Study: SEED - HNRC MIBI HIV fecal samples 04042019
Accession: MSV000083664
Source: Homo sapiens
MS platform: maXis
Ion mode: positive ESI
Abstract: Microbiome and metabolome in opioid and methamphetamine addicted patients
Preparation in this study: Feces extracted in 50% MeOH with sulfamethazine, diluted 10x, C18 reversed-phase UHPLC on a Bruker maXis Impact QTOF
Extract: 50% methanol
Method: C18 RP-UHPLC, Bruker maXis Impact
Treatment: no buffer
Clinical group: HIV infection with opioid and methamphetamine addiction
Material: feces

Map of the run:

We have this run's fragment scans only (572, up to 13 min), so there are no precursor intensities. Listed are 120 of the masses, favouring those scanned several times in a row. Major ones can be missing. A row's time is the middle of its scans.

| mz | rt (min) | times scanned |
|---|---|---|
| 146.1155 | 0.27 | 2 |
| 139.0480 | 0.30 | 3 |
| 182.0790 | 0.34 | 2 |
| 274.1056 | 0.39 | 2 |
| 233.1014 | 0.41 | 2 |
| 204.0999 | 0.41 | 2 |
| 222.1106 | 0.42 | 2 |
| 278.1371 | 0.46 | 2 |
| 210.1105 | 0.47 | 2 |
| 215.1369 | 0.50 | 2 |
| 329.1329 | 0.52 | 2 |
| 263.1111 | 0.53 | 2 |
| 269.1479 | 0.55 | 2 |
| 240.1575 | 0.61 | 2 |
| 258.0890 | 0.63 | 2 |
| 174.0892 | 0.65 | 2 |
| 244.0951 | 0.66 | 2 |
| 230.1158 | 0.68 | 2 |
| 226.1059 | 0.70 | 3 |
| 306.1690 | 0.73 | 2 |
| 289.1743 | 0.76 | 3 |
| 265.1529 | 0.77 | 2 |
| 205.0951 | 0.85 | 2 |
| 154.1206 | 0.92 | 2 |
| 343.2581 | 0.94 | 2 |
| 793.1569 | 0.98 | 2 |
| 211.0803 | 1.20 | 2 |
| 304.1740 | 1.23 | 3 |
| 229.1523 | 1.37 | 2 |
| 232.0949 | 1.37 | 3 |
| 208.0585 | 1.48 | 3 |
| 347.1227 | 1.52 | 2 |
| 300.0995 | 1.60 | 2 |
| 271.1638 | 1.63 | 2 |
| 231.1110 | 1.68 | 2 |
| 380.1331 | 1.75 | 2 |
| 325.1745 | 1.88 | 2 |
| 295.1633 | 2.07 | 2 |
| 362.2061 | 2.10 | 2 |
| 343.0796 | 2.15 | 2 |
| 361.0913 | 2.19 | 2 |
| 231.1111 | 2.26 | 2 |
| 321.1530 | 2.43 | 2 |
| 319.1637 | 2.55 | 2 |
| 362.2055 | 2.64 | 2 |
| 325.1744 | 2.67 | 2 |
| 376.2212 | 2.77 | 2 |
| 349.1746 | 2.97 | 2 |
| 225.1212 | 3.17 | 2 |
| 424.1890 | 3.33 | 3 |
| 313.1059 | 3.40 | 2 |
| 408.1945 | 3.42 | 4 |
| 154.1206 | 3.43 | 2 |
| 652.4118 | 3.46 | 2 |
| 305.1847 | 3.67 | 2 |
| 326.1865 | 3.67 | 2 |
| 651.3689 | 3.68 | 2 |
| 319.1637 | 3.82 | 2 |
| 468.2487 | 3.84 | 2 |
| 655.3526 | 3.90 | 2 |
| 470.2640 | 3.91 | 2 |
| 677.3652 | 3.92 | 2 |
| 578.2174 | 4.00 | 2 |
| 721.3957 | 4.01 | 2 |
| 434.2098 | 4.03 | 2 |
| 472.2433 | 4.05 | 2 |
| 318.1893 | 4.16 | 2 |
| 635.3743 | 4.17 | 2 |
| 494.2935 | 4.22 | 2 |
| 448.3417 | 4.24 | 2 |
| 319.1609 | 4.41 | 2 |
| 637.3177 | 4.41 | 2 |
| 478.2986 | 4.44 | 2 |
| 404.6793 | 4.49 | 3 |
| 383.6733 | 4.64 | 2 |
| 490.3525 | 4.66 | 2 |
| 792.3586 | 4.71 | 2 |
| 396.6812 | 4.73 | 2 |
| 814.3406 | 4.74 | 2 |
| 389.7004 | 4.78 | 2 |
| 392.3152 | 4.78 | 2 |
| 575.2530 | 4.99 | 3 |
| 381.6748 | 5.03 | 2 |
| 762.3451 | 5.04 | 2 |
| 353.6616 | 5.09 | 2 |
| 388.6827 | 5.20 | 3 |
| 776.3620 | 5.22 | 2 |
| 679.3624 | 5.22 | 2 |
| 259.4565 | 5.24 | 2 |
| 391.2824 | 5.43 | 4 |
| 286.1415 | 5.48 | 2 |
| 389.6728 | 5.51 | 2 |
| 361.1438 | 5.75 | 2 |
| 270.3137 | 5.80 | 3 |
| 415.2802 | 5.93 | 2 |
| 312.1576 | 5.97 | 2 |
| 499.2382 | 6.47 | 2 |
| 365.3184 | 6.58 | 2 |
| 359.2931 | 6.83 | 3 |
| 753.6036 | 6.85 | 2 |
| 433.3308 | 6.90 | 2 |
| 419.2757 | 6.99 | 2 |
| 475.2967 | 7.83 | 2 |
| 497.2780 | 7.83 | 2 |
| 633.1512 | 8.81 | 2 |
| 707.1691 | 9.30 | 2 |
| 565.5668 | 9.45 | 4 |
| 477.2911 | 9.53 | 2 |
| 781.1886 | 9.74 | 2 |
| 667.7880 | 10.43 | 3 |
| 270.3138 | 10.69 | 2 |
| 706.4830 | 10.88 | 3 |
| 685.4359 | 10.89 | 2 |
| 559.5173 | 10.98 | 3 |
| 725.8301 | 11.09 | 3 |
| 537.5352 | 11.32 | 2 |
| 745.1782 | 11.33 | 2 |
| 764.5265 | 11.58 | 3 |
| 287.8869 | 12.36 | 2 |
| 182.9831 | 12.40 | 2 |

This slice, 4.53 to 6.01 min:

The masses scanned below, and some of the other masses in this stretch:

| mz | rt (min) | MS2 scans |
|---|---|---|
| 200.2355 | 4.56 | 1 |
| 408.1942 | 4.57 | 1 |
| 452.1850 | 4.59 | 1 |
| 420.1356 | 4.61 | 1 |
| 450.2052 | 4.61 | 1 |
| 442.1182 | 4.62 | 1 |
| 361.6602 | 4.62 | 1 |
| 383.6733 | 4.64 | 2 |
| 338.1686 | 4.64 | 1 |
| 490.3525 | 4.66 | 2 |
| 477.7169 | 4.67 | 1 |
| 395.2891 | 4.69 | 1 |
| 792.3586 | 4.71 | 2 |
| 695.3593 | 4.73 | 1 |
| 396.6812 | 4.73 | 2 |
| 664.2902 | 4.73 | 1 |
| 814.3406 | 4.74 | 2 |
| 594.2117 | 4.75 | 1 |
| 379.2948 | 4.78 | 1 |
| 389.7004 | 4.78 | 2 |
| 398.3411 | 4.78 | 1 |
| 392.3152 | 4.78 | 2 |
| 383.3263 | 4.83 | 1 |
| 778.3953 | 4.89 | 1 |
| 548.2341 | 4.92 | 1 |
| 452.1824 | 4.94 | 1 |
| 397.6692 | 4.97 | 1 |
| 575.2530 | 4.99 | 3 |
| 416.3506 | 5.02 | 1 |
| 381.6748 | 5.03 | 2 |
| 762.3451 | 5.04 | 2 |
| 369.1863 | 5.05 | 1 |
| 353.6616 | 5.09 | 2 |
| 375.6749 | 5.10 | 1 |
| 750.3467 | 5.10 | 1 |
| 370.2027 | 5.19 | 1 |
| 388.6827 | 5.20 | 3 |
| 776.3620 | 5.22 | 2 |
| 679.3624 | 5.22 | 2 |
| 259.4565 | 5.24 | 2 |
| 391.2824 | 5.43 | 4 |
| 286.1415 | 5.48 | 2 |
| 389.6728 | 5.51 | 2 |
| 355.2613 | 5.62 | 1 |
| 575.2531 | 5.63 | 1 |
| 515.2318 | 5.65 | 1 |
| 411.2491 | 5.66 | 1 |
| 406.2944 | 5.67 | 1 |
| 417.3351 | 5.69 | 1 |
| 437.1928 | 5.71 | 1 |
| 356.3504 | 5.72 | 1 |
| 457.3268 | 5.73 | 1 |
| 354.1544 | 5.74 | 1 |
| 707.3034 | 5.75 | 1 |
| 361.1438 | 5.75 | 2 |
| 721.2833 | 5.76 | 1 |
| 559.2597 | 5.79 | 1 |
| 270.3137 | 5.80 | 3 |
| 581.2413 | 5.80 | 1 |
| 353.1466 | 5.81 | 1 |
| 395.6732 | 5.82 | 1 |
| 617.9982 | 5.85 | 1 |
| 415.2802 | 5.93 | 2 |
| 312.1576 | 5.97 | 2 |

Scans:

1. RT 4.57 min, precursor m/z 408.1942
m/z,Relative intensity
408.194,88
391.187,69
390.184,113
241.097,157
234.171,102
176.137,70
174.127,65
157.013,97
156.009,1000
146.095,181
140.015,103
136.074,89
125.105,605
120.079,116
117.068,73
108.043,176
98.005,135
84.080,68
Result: Tentatively CC(C)(O)CN(CC(O)C(N)Cc1ccccc1)S(=O)(=O)c1ccc(N)cc1 or a related isomer (C20H29N3O4S, [M+H]+). Class: Benzene and substituted derivatives.
Peaks: m/z 84.080 C5H10N+; m/z 98.005 C4H4NS+; m/z 108.043 C6H6NO+; m/z 117.068 C9H9+; m/z 120.079 C8H10N+; m/z 125.105 C7H13N2+; m/z 136.074 C8H10NO+; m/z 140.015 C6H6NOS+; m/z 146.095 C10H12N+; m/z 156.009 C6H6NO2S+; m/z 174.127 C12H16N+; m/z 176.137 C7H18N3O2+; m/z 408.194 C20H30N3O4S+ precursor
Structure candidates for C20H29N3O4S [M+H]+, most likely first: CC(C)(O)CN(CC(O)C(N)Cc1ccccc1)S(=O)(=O)c1ccc(N)cc1, p=36%; none of these, p=64%

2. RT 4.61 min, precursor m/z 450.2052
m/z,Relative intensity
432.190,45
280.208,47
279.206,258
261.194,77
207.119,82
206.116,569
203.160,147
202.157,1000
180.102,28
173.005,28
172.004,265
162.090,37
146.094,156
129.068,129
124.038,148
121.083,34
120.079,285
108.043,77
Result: Low-mass fragments fit 129.068 C10H9+. Ranked ion formulas (unconfirmed): C18H32N3O10+ 0.14. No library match.

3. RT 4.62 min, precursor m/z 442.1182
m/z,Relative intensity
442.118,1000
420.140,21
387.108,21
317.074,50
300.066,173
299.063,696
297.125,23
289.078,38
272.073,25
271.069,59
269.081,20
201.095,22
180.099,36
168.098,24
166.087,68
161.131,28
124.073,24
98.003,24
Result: [M+Na]+ of C20H19F2N3O5, probably Dolutegravir, CC1CCOC2Cn3cc(C(=O)NCc4ccc(F)cc4F)c(=O)c(O)c3C(=O)N12. Class: Pyridines and derivatives.
Peaks: m/z 166.087 C6H13FNO3+; m/z 442.118 C20H19F2N3NaO5+ precursor
Structure candidates for C20H19F2N3O5 [M+Na]+, most likely first: Dolutegravir, CC1CCOC2Cn3cc(C(=O)NCc4ccc(F)cc4F)c(=O)c(O)c3C(=O)N12, p=85%; none of these, p=15%

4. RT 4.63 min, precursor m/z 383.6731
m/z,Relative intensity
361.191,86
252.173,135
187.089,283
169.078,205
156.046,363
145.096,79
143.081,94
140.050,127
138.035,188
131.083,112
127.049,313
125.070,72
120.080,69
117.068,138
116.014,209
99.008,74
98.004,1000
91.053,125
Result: Low-mass fragments fit 120.080 C8H10N+, 91.053 C7H7+. Formula: undetermined. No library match.

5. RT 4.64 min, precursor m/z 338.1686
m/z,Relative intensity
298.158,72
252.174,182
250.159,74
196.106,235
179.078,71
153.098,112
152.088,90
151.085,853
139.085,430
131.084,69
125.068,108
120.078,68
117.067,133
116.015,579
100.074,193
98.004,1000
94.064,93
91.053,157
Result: Low-mass fragments fit 131.084 C10H11+, 94.064 C6H8N+. Formula: undetermined. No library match.

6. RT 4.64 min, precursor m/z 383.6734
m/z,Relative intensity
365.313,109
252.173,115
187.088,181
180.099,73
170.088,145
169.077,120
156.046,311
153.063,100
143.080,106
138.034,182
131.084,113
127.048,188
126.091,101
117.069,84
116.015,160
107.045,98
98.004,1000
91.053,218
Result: Low-mass fragments fit 131.084 C10H11+, 126.091 C7H12NO+, 117.069 C9H9+, 91.053 C7H7+. Formula: undetermined. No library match.

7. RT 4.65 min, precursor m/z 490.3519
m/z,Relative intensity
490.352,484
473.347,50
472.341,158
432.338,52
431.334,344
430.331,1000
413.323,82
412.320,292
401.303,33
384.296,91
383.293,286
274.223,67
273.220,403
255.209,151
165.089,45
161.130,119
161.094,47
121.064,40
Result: Ion C29H48NO5+, likely [M+H]+ of C29H47NO5; structure open. Class: Steroids and steroid derivatives.
Peaks: m/z 121.064 C8H9O+; m/z 161.094 C11H13O+; m/z 161.130 C12H17+; m/z 165.089 C10H13O2+; m/z 255.209 C19H27+; m/z 273.220 C19H29O+; m/z 383.293 C26H39O2+; m/z 412.320 C27H42NO2+; m/z 472.341 C29H46NO4+; m/z 490.352 C29H48NO5+ precursor
Structure candidates for C29H47NO5 [M+H]+, most likely first: CC(=O)OC1CC(CO)CNC12OC1CC3C4CCC5CC(O)CCC5(C)C4CCC3(C)C1C2C (in silico), p=15%; CC(=O)OC1CCC2(C)C(CCC3C2CCC2(C)C3CC3OC4(NCC(CO)CC4O)C(C)C32)C1 (in silico), p=3%; none of these, p=82%

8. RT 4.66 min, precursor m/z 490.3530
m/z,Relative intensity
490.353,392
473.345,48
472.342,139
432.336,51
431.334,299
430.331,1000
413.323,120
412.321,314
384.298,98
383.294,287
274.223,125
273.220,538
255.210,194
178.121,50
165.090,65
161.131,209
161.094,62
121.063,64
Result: Composition C29H48NO5+; not identified further.

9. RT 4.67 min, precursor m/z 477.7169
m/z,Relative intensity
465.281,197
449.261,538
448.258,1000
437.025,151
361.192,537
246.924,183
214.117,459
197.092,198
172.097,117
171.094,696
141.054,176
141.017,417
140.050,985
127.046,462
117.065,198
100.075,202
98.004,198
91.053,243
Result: Low-mass fragments fit 91.053 C7H7+. Formula: undetermined. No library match.

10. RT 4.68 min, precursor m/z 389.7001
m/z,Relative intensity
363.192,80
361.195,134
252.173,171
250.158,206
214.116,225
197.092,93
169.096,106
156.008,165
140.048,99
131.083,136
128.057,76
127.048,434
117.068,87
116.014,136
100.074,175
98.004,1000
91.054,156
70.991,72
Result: Low-mass fragments fit 117.068 C9H9+, 91.054 C7H7+. Formula: undetermined. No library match.

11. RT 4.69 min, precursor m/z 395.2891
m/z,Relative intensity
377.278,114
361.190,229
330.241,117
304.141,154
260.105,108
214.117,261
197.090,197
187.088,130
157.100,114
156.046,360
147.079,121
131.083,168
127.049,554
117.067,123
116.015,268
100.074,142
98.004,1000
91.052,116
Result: Ion formula probably C22H39N2O4+. A better scan would help confirm this.

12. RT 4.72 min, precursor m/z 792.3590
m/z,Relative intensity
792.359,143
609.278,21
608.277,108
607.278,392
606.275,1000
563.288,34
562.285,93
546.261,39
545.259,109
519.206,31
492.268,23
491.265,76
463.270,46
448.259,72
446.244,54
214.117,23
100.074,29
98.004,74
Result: Tentatively CN(Cc1csc(C(C)(C)O)n1)C(=O)NC(CCN1CCOCC1)C(=O)NC(CCC(Cc1ccccc1)NC(=O)OCc1cncs1)Cc1ccccc1 (C40H53N7O6S2, [M+H]+).
Peaks: m/z 98.004 C4H4NS+
Structure candidates for C40H53N7O6S2 [M+H]+, most likely first: CN(Cc1csc(C(C)(C)O)n1)C(=O)NC(CCN1CCOCC1)C(=O)NC(CCC(Cc1ccccc1)NC(=O)OCc1cncs1)Cc1ccccc1, p=60%; CC(CO)c1nc(CN(C)C(=O)NC(CCN2CCOCC2)C(=O)NC(CCC(Cc2ccccc2)NC(=O)OCc2cncs2)Cc2ccccc2)cs1 (in silico), p=4%; none of these, p=36%

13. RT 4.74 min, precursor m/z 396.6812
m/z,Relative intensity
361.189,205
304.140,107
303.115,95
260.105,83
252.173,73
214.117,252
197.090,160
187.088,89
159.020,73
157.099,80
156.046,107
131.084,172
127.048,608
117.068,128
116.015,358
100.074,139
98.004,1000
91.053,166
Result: Low-mass fragments fit 157.099 C12H13+. Formula: undetermined. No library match.

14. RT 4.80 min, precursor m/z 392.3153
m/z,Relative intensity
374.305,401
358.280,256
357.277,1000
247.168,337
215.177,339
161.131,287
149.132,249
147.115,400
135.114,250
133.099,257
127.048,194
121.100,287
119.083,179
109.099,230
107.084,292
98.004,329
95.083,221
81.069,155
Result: Composition C24H42NO3+; not identified further. Class: Steroids and steroid derivatives. A better scan would help confirm this.
Peaks: m/z 81.069 C6H9+; m/z 107.084 C8H11+; m/z 109.099 C8H13+; m/z 119.083 C9H11+; m/z 121.100 C9H13+; m/z 133.099 C10H13+; m/z 147.115 C11H15+; m/z 149.132 C11H17+; m/z 161.131 C12H17+; m/z 215.177 C16H23+; m/z 247.168 C16H23O2+; m/z 357.277 C24H37O2+

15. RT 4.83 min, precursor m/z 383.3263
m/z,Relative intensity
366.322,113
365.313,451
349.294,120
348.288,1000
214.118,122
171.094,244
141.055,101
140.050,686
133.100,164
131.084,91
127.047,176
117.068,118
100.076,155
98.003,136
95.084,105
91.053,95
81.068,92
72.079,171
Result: Ion formula probably C22H43N2O3+.
Peaks: m/z 81.068 C6H9+; m/z 91.053 C7H7+; m/z 95.084 C7H11+; m/z 100.076 C5H10NO+; m/z 117.068 C9H9+; m/z 131.084 C10H11+; m/z 133.100 C10H13+; m/z 348.288 C22H38NO2+; m/z 365.313 C22H41N2O2+

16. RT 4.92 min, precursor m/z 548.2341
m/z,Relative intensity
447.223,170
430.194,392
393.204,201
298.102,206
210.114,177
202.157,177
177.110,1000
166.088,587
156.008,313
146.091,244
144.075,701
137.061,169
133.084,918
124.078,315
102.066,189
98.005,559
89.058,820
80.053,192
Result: Low-mass fragments fit 144.075 C5H10N3O2+, 89.058 C4H9O2+. Formula: undetermined. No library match.

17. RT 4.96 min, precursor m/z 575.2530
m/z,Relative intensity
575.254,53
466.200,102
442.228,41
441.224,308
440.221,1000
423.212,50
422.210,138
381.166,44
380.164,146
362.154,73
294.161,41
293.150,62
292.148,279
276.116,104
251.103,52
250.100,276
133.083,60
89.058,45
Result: [M+H]+ of C33H35FN2O6. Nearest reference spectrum para-Hydroxyatorvastatin, CC(C)c1c(C(=O)Nc2ccc(O)cc2)c(-c2ccccc2)c(-c2ccc(F)cc2)n1CCC(O)CC(O)CC(=O)O; the fit is partial, so an isomer is as likely. Ambiguous: ortho-Hydroxyatorvastatin (CC(C)c1c(C(=O)Nc2ccccc2O)c(-c2ccccc2)c(-c2ccc(F)cc2)n1CCC(O)CC(O)CC(=O)O) fits too.
Peaks: m/z 250.100 C17H13FN+; m/z 276.116 C19H15FN+; m/z 292.148 C20H19FN+; m/z 294.161 C20H21FN+; m/z 575.254 C33H36FN2O6+ precursor

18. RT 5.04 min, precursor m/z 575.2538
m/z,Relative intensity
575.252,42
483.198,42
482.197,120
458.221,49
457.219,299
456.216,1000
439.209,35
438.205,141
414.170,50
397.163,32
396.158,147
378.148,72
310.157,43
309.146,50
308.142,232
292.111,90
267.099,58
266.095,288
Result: Ion C33H36FN2O6+, likely [M+H]+ of C33H35FN2O6; structure open. Class: Pyrroles.

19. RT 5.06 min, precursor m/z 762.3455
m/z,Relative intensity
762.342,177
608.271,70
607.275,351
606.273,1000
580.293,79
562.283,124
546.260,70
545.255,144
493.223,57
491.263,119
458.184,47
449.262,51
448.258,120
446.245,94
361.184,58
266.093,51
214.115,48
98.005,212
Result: Ion C39H52N7O5S2+, likely [M+H]+ of C39H51N7O5S2; structure open. Class: Carboxylic acids and derivatives.
Peaks: m/z 98.005 C4H4NS+
Structure candidates for C39H51N7O5S2 [M+H]+, most likely first: CC(C)c1nc(CNC(=O)NC(CCN2CCOCC2)C(=O)NC(CCC(Cc2ccccc2)NC(=O)OCc2cncs2)Cc2ccccc2)cs1 (in silico), p=12%; CCc1nc(CN(C)C(=O)NC(CCN2CCOCC2)C(=O)NC(CCC(Cc2ccccc2)NC(=O)OCc2cncs2)Cc2ccccc2)cs1 (in silico), p=7%; none of these, p=81%

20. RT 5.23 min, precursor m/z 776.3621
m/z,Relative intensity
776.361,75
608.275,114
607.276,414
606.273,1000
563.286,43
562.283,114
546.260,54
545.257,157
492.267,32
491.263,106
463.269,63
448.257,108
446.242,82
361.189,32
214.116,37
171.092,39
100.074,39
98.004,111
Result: Cobicistat, CC(C)c1nc(CN(C)C(=O)NC(CCN2CCOCC2)C(=O)NC(CCC(Cc2ccccc2)NC(=O)OCc2cncs2)Cc2ccccc2)cs1; C40H53N7O5S2, [M+H]+. No standard was run. Class: Carboxylic acids and derivatives.
Peaks: m/z 98.004 C4H4NS+ (*Cc1cncs1); m/z 776.361 C40H54N7O5S2+ precursor
Structure candidates for C40H53N7O5S2 [M+H]+, most likely first: Cobicistat, CC(C)c1nc(CN(C)C(=O)NC(CCN2CCOCC2)C(=O)NC(CCC(Cc2ccccc2)NC(=O)OCc2cncs2)Cc2ccccc2)cs1, p=93%; none of these, p=7%

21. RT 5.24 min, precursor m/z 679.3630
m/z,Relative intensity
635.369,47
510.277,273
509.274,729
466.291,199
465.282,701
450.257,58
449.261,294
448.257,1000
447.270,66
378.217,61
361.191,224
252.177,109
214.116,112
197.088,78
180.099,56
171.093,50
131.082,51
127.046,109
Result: Tentatively CC(C)c1nc(CN(C)C(=O)NC(CCN2CCOCC2)C(=O)NC(CCC(Cc2ccccc2)NC(=O)O)Cc2ccccc2)cs1 or a related isomer (C36H50N6O5S, [M+H]+). Class: Carboxylic acids and derivatives.
Peaks: m/z 171.093 C8H15N2S+; m/z 214.116 C9H16N3O3+; m/z 635.369 C35H51N6O3S+
Structure candidates for C36H50N6O5S [M+H]+, most likely first: CC(C)c1nc(CN(C)C(=O)NC(CCN2CCOCC2)C(=O)NC(CCC(Cc2ccccc2)NC(=O)O)Cc2ccccc2)cs1, p=39%; none of these, p=61%

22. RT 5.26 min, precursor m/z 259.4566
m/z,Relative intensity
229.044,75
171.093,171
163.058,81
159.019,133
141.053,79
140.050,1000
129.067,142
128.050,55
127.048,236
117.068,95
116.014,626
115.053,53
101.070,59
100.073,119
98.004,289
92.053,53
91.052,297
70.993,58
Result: Formula: undetermined. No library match.

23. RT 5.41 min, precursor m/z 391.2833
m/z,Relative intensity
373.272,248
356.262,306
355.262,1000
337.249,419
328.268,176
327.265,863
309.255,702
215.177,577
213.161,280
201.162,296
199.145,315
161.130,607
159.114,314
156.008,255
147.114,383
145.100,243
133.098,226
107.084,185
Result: C24H38O4, seen as [M+H]+. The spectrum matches 12-Ketolithocholic acid, CC(CCC(=O)O)C1CCC2C3CCC4CC(O)CCC4(C)C3CC(=O)C12C (MSI level 2). Class: Lipids and lipid-like molecules / Steroids and steroid derivatives.
Peaks: m/z 107.084 C8H11+; m/z 145.100 C11H13+; m/z 147.114 C11H15+; m/z 159.114 C12H15+; m/z 161.130 C12H17+; m/z 199.145 C15H19+; m/z 201.162 C15H21+; m/z 213.161 C16H21+; m/z 215.177 C16H23+; m/z 309.255 C23H33+; m/z 327.265 C23H35O+; m/z 337.249 C24H33O+; m/z 355.262 C24H35O2+; m/z 373.272 C24H37O3+

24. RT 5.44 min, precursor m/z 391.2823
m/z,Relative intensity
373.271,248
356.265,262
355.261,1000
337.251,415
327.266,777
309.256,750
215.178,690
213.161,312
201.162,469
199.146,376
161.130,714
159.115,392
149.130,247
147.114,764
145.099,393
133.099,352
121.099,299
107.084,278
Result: C24H38O4, seen as [M+H]+. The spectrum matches 12-Ketolithocholic acid, CC(CCC(=O)O)C1CCC2C3CCC4CC(O)CCC4(C)C3CC(=O)C12C (MSI level 2).
Peaks: m/z 107.084 C8H11+; m/z 121.099 C9H13+; m/z 133.099 C10H13+; m/z 145.099 C11H13+; m/z 149.130 C11H17+; m/z 159.115 C12H15+; m/z 161.130 C12H17+; m/z 199.146 C15H19+; m/z 201.162 C15H21+; m/z 213.161 C16H21+; m/z 215.178 C16H23+; m/z 309.256 C23H33+; m/z 327.266 C23H35O+; m/z 337.251 C24H33O+; m/z 355.261 C24H35O2+; m/z 373.271 C24H37O3+

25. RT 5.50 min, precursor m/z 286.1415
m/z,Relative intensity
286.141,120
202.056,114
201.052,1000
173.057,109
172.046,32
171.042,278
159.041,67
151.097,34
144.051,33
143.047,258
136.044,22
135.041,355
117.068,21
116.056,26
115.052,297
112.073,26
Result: Piperine, C17H19NO3, [M+H]+, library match (level 2). SMILES C1CCCCN1C(=O)C=CC=Cc1ccc2c(c1)OCO2.
Peaks: m/z 112.073 C6H10NO+ (*C(=O)N1CCCCC1); m/z 117.068 C9H9+; m/z 135.041 C8H7O2+; m/z 143.047 C10H7O+; m/z 159.041 C10H7O2+; m/z 171.042 C11H7O2+; m/z 173.057 C11H9O2+ (*C=CC=Cc1ccc2c(c1)OCO2); m/z 201.052 C12H9O3+ (*C(=O)C=CC=Cc1ccc2c(c1)OCO2); m/z 286.141 C17H20NO3+ precursor

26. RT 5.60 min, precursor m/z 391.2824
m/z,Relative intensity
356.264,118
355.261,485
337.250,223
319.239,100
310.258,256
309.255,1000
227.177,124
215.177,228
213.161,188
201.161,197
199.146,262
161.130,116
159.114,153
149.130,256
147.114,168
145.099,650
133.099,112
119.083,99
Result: [M+H]+, C24H38O4, CC(CCC(=O)O)C1CCC2C3CCC4CC(O)CCC4(C)C3CC(=O)C12C, 12-Ketolithocholic acid [level 2]. Class: Lipids and lipid-like molecules / Steroids and steroid derivatives.
Peaks: m/z 119.083 C9H11+; m/z 133.099 C10H13+; m/z 145.099 C11H13+; m/z 147.114 C11H15+; m/z 149.130 C11H17+; m/z 159.114 C12H15+; m/z 161.130 C12H17+; m/z 199.146 C15H19+; m/z 201.161 C15H21+; m/z 213.161 C16H21+; m/z 215.177 C16H23+; m/z 227.177 C17H23+; m/z 309.255 C23H33+; m/z 319.239 C24H31+; m/z 337.250 C24H33O+; m/z 355.261 C24H35O2+

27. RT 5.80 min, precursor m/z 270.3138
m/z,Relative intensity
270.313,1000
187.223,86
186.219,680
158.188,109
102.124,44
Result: Composition C18H40N+; not identified further. Class: Organonitrogen compounds.
Peaks: m/z 158.188 C10H24N+; m/z 186.219 C12H28N+; m/z 270.313 C18H40N+ precursor

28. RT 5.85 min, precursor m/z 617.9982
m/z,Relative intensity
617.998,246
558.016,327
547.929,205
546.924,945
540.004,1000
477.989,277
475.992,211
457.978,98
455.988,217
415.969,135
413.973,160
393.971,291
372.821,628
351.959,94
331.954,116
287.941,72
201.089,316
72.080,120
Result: Likely inorganic or metal-containing ion.

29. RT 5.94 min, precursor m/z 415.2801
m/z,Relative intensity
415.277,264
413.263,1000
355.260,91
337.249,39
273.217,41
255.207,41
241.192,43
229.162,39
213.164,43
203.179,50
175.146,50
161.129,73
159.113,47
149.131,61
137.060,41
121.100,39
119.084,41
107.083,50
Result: Composition C24H40NaO4+; not identified further.

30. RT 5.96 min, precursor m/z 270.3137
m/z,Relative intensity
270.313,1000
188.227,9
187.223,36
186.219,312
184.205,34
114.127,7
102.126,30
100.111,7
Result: Composition C18H40N+; not identified further. Class: Organonitrogen compounds.
Peaks: m/z 102.126 C6H16N+; m/z 184.205 C12H26N+; m/z 186.219 C12H28N+; m/z 270.313 C18H40N+ precursor

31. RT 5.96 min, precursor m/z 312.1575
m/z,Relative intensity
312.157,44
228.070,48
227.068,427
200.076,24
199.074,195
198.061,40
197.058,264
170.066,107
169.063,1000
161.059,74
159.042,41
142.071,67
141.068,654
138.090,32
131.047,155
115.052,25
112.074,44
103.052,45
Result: Composition C19H22NO3+; not identified further. Class: Benzodioxoles.
Peaks: m/z 103.052 C8H7+; m/z 112.074 C6H10NO+; m/z 131.047 C9H7O+; m/z 141.068 C11H9+; m/z 159.042 C10H7O2+; m/z 161.059 C10H9O2+; m/z 169.063 C12H9O+; m/z 197.058 C13H9O2+; m/z 199.074 C13H11O2+; m/z 227.068 C14H11O3+; m/z 312.157 C19H22NO3+ precursor

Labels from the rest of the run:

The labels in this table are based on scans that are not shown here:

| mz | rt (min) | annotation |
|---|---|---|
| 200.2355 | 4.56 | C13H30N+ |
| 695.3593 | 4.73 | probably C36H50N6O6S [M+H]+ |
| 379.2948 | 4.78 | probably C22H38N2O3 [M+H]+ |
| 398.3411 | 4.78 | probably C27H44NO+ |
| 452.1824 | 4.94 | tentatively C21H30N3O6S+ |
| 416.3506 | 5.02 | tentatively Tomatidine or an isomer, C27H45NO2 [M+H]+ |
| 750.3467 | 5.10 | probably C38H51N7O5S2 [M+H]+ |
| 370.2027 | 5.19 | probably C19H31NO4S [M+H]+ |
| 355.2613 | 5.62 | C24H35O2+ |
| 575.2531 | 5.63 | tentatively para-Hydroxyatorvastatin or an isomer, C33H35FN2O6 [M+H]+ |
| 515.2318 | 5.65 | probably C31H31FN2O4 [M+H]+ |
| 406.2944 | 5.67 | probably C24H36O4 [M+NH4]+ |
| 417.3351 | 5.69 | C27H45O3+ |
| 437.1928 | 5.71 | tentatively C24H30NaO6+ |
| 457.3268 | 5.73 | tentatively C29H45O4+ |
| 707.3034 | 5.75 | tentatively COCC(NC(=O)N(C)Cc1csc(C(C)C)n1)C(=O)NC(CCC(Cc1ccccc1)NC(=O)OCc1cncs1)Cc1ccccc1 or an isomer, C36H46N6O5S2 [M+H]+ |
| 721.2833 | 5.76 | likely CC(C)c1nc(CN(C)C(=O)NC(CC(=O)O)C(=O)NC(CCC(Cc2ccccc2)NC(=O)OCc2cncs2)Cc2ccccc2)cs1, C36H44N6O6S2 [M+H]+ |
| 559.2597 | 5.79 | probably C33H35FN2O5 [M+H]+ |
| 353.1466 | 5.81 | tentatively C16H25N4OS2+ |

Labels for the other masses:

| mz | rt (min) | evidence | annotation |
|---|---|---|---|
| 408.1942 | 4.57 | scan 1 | tentatively CC(C)(O)CN(CC(O)C(N)Cc1ccccc1)S(=O)(=O)c1ccc(N)cc1 or an isomer, C20H29N3O4S [M+H]+ |
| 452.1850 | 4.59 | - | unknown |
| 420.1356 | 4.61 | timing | probably [M+H]+ of the molecule that gives 442.1182 (likely Dolutegravir) |
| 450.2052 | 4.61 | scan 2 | unknown |
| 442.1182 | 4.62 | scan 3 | likely Dolutegravir, C20H19F2N3O5 [M+Na]+ |
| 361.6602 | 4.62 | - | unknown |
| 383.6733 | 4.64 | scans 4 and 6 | unknown |
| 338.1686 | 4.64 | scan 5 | unknown |
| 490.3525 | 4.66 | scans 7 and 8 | probably C29H47NO5 [M+H]+ |
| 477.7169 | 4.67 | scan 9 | unknown |
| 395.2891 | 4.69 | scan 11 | tentatively C22H39N2O4+ |
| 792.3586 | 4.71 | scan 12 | tentatively CN(Cc1csc(C(C)(C)O)n1)C(=O)NC(CCN1CCOCC1)C(=O)NC(CCC(Cc1ccccc1)NC(=O)OCc1cncs1)Cc1ccccc1, C40H53N7O6S2 [M+H]+ |
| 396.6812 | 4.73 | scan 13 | unknown |
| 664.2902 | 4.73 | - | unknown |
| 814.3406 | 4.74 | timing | probably [M+Na]+ of the molecule that gives 792.3586 (C40H53N7O6S2) |
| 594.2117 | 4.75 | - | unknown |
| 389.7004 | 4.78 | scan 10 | unknown |
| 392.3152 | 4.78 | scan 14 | probably C24H42NO3+ |
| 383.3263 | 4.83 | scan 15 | tentatively C22H43N2O3+ |
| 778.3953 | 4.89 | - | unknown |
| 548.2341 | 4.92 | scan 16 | unknown |
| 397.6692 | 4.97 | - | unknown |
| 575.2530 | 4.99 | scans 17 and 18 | tentatively para-Hydroxyatorvastatin or an isomer, C33H35FN2O6 [M+H]+ |
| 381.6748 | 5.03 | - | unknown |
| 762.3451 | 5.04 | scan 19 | probably C39H51N7O5S2 [M+H]+ |
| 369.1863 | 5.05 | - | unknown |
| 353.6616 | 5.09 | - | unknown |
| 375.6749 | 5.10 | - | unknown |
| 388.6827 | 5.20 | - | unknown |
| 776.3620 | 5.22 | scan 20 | Cobicistat, C40H53N7O5S2 [M+H]+ |
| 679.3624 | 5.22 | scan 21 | tentatively CC(C)c1nc(CN(C)C(=O)NC(CCN2CCOCC2)C(=O)NC(CCC(Cc2ccccc2)NC(=O)O)Cc2ccccc2)cs1 or an isomer, C36H50N6O5S [M+H]+ |
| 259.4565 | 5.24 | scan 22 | unknown |
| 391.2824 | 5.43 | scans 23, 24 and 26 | putatively 12-Ketolithocholic acid, C24H38O4 [M+H]+ |
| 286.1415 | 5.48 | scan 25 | putatively Piperine, C17H19NO3 [M+H]+ |
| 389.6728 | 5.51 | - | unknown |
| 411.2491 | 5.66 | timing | probably [M+Na]+ of the molecule that gives 406.2944 (C24H36O4) |
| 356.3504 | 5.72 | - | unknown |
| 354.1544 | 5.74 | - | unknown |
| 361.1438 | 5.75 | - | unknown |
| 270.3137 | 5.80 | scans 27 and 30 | C18H40N+ |
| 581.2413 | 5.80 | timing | probably [M+Na]+ of the molecule that gives 559.2597 (C33H35FN2O5) |
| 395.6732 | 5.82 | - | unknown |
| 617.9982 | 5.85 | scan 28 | probably an inorganic or metal-containing ion |
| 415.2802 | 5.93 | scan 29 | probably C24H40NaO4+ |
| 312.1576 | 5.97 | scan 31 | C19H22NO3+ |

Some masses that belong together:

- At 4.62 min, 2 masses probably come from one molecule, likely Dolutegravir (C20H19F2N3O5): 442.1182 [M+Na]+ and 420.1356 [M+H]+.
- At 4.71 min, 2 masses probably come from one molecule, tentatively CN(Cc1csc(C(C)(C)O)n1)C(=O)NC(CCN1CCOCC1)C(=O)NC(CCC(Cc1ccccc1)NC(=O)OCc1cncs1)Cc1ccccc1 (C40H53N7O6S2): 792.3586 [M+H]+ and 814.3406 [M+Na]+.
- At 5.67 min, 2 masses probably come from one molecule, C24H36O4: 406.2944 [M+NH4]+ and 411.2491 [M+Na]+.
- At 5.79 min, 2 masses probably come from one molecule, C33H35FN2O5: 559.2597 [M+H]+ and 581.2413 [M+Na]+.